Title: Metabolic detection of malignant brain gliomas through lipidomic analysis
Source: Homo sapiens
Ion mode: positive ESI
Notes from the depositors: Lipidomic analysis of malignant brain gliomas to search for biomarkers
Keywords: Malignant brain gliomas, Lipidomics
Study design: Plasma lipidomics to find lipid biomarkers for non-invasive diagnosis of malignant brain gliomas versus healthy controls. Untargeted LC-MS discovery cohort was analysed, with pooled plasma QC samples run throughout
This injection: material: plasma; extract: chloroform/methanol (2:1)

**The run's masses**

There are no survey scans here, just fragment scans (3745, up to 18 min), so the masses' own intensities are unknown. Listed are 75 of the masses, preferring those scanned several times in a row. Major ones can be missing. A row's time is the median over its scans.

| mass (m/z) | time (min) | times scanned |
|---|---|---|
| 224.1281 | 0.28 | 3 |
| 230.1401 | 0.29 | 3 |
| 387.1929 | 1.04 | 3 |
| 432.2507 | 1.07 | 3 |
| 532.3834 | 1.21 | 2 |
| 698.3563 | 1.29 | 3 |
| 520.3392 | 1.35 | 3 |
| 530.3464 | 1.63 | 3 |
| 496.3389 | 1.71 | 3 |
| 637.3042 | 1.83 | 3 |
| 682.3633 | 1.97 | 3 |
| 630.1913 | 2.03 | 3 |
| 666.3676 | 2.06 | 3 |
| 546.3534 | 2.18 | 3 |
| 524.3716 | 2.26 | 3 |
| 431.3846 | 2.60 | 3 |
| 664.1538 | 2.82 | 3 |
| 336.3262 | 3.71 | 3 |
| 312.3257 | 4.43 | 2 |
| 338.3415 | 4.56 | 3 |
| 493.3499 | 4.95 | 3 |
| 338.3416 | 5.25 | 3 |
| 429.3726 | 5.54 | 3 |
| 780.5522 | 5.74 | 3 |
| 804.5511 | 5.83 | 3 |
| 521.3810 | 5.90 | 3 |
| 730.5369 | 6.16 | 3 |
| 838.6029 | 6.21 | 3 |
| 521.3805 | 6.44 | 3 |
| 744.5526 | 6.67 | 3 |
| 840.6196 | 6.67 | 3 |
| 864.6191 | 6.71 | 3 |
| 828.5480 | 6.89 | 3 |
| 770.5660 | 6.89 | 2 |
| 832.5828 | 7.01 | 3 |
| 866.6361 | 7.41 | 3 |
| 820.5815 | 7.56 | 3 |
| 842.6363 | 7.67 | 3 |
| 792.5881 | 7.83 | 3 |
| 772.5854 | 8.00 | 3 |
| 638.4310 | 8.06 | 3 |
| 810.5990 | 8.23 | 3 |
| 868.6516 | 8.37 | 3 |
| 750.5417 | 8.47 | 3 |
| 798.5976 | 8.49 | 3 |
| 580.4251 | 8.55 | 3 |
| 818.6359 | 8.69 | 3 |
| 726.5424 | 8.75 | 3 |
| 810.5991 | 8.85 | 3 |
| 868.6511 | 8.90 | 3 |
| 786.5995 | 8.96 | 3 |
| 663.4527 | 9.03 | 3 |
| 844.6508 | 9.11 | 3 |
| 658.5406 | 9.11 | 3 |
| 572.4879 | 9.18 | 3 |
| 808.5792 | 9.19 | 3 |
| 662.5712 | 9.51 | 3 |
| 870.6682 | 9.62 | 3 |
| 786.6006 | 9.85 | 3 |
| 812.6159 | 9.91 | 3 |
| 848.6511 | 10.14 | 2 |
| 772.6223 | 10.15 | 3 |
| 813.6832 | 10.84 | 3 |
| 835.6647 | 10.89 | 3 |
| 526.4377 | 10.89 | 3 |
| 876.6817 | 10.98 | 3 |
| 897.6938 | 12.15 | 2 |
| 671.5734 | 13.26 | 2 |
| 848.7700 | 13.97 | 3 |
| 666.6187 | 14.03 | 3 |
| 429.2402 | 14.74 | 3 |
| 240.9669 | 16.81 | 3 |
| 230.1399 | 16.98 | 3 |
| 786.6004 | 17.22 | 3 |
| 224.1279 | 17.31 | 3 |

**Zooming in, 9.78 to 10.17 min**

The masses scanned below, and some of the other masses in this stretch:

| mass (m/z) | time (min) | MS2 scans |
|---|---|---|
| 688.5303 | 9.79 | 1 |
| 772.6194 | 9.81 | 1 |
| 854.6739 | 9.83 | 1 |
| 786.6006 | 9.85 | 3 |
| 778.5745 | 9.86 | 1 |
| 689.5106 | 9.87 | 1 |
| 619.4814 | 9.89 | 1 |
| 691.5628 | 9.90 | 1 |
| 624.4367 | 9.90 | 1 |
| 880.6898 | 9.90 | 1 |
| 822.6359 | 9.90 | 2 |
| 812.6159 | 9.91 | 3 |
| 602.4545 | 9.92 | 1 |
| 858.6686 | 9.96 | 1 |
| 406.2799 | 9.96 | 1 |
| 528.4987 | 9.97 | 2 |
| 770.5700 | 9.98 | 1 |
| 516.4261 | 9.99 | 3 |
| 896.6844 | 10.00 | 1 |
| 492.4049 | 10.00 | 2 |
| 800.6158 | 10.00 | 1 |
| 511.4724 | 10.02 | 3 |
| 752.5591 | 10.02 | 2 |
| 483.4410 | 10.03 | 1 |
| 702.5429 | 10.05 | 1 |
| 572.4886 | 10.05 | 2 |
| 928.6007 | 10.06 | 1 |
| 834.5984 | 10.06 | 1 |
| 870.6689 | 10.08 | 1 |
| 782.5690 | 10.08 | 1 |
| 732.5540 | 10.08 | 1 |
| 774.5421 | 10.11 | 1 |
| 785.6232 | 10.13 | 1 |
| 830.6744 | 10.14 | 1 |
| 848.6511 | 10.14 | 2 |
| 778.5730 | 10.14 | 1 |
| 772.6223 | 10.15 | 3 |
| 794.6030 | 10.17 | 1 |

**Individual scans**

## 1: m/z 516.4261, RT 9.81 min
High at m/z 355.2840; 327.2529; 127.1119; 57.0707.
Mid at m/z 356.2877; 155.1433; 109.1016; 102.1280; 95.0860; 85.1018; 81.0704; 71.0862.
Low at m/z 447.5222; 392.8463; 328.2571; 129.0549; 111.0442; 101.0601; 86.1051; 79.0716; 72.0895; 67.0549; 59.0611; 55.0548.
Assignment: The ion is C29H58NO6+.

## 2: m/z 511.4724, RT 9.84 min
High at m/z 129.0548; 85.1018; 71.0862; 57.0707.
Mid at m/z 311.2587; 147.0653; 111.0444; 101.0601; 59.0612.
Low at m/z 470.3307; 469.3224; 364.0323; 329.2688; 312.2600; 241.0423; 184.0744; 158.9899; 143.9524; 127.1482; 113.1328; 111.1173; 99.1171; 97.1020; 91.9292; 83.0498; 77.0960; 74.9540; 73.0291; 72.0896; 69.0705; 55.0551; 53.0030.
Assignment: The ion is C32H63O4+. Class: Fatty Acyls.

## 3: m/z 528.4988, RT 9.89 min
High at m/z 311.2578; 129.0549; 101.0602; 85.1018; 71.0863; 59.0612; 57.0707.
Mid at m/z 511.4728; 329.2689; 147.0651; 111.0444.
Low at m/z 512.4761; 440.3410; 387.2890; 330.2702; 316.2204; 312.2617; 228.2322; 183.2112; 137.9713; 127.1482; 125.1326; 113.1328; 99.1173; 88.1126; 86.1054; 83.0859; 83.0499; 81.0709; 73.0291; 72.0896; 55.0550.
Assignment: C32H66NO4+; most likely C32H62O4 as [M+NH4]+. No structure assigned. Class: Fatty Acyls.
Structure candidates for C32H62O4 [M+NH4]+, most likely first:
16% bis(11-methyldodecyl) hexanedioate, CC(C)CCCCCCCCCCOC(=O)CCCCC(=O)OCCCCCCCCCCC(C)C
12% ditridecyl hexanedioate, CCCCCCCCCCCCCOC(=O)CCCCC(=O)OCCCCCCCCCCCCC
72% something else

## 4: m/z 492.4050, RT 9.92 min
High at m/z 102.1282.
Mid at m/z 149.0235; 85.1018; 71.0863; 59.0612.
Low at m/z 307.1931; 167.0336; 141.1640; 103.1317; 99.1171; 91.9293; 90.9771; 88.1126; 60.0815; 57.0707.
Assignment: The ion is C30H54NO4+.

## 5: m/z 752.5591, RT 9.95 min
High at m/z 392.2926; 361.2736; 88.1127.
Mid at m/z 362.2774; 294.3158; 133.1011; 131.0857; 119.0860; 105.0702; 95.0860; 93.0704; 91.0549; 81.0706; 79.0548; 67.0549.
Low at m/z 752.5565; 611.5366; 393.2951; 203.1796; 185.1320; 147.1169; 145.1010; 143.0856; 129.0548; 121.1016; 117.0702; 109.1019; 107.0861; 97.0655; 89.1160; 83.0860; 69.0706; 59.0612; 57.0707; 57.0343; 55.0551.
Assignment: Tentative: PE O-38:5 (C43H78NO7P, [M+H]+). Only the total of carbons and double bonds is known.

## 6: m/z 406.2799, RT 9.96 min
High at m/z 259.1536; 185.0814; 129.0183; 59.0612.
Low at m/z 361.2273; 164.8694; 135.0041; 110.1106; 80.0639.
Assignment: C20H40NO7+; most likely C20H36O7 as [M+NH4]+. No structure assigned. Class: Carboxylic acids and derivatives.
Structure candidates for C20H36O7 [M+NH4]+, most likely first:
28% CCCCCCOC(=O)C(O)(CC(=O)OCCCC)CC(=O)OCCCC
15% CCCCCCOC(=O)CC(O)(CC(=O)OCCCC)C(=O)OCCCC (in silico)
4% tributyl 2-ethoxypropane-1,2,3-tricarboxylate, CCCCOC(=O)CC(CC(=O)OCCCC)(OCC)C(=O)OCCCC
53% something else

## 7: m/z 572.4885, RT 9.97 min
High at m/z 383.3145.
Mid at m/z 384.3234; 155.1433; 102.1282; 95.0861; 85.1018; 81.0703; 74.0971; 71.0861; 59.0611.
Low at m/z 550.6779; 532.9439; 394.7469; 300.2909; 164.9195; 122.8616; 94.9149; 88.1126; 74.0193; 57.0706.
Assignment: The ion is C33H66NO6+. Class: Glycerolipids.

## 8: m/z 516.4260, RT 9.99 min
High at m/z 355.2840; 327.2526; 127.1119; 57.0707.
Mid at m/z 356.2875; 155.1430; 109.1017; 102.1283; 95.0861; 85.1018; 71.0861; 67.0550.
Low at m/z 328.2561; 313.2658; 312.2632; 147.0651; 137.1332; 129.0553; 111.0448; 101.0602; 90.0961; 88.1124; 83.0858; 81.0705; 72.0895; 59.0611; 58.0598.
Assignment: The ion is C29H58NO6+.

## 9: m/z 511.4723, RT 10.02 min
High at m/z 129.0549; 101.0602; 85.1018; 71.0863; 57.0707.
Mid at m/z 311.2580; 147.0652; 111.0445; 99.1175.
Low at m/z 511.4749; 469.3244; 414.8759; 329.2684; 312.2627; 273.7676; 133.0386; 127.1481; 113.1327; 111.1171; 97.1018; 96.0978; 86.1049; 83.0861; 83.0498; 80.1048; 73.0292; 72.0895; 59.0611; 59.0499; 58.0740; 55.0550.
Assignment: The ion is C32H63O4+.

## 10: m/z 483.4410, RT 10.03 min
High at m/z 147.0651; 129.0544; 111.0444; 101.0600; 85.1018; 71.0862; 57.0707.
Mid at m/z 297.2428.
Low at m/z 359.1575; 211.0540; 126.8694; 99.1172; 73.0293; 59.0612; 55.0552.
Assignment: C30H59O4+; most likely C30H58O4 as [M+H]+. No structure assigned.
Structure candidates for C30H58O4 [M+H]+, most likely first:
24% bis(10-methylundecyl) hexanedioate, CC(C)CCCCCCCCCOC(=O)CCCCC(=O)OCCCCCCCCCC(C)C
9% didodecyl hexanedioate, CCCCCCCCCCCCOC(=O)CCCCC(=O)OCCCCCCCCCCCC
5% bis(2-ethyldecyl) hexanedioate, CCCCCCCCC(CC)COC(=O)CCCCC(=O)OCC(CC)CCCCCCCC
4% bis(2-butyloctyl) hexanedioate, CCCCCCC(CCCC)COC(=O)CCCCC(=O)OCC(CCCC)CCCCCC
58% something else

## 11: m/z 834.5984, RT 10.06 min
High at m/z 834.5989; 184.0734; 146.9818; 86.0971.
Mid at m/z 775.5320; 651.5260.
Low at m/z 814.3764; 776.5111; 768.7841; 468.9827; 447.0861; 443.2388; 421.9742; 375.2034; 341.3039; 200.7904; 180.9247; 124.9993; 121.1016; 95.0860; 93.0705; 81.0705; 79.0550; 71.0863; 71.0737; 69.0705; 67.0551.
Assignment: Lipid PC 40:6 (C48H84NO8P, [M+H]+); chains and positions are not fixed.

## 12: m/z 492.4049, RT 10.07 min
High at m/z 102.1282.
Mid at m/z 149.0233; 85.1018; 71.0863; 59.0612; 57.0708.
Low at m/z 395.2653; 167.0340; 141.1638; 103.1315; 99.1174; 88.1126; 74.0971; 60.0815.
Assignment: The ion is C30H54NO4+. Class: Benzene and substituted derivatives.

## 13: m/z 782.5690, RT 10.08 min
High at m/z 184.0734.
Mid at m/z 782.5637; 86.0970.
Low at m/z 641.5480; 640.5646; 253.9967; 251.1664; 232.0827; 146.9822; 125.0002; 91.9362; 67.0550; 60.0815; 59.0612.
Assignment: The ion is C42H82NNaO8P+.

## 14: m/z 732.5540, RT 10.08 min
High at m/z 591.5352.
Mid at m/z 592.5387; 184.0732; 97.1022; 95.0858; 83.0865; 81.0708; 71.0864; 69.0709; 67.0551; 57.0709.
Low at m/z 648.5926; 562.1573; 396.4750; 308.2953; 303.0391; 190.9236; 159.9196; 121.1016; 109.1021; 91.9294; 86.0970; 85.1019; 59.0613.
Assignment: The ion is C40H79NO8P+.

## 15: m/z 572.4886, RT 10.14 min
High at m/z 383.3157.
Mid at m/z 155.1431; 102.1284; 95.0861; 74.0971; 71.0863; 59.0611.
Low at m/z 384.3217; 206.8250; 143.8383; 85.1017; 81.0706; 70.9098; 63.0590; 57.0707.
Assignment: The ion is C33H66NO6+.

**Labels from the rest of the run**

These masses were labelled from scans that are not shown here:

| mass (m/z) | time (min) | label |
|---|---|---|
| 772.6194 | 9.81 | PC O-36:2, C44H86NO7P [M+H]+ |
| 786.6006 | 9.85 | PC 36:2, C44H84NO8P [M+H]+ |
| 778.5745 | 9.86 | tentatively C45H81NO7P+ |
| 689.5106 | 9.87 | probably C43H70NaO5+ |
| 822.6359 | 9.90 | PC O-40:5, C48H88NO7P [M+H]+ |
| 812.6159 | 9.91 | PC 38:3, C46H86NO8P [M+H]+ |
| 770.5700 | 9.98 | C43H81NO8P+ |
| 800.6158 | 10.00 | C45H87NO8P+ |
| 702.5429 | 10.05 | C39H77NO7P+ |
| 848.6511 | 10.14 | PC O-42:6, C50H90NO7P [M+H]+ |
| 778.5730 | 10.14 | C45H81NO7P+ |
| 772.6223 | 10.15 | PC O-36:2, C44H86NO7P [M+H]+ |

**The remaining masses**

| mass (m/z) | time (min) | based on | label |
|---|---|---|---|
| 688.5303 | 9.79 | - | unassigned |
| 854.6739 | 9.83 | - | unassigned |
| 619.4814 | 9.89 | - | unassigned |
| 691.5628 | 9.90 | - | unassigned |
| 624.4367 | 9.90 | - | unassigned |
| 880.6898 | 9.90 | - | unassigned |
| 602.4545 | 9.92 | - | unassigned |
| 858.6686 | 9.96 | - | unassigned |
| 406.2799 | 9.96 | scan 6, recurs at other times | probably C20H36O7 [M+NH4]+ (perhaps background, or a peak's tail) |
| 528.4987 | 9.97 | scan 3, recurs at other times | probably C32H62O4 [M+NH4]+ (perhaps background, or a peak's tail) |
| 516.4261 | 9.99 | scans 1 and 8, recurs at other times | C29H58NO6+ (perhaps background, or a peak's tail) |
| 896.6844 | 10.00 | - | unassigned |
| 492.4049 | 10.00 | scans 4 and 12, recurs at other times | C30H54NO4+ (perhaps background, or a peak's tail) |
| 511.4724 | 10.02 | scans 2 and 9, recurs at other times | C32H63O4+ (perhaps background, or a peak's tail) |
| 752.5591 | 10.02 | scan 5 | tentatively PE O-38:5 or an isomer, C43H78NO7P [M+H]+ |
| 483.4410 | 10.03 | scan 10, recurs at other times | probably C30H58O4 [M+H]+ (perhaps background, or a peak's tail) |
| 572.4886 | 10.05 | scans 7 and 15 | C33H66NO6+ |
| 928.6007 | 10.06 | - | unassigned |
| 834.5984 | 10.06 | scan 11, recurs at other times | PC 40:6, C48H84NO8P [M+H]+ (perhaps background, or a peak's tail) |
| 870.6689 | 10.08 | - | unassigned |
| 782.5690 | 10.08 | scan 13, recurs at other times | C42H82NNaO8P+ (perhaps background, or a peak's tail) |
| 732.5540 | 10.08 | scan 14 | C40H79NO8P+ |
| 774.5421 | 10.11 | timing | probably [M+Na]+ of the molecule that gives 752.5591 (tentatively PE O-38:5 or an isomer) |
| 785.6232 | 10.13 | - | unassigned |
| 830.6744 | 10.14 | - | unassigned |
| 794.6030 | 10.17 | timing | probably [M+Na]+ of the molecule that gives 772.6223 (PC O-36:2) |

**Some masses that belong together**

- At 10.02 min, 2 masses probably come from one molecule, tentatively PE O-38:5 or an isomer (C43H78NO7P): 752.5591 [M+H]+ and 774.5421 [M+Na]+.
- At 10.15 min, 2 masses probably come from one molecule, PC O-36:2 (C44H86NO7P): 772.6223 [M+H]+ and 794.6030 [M+Na]+.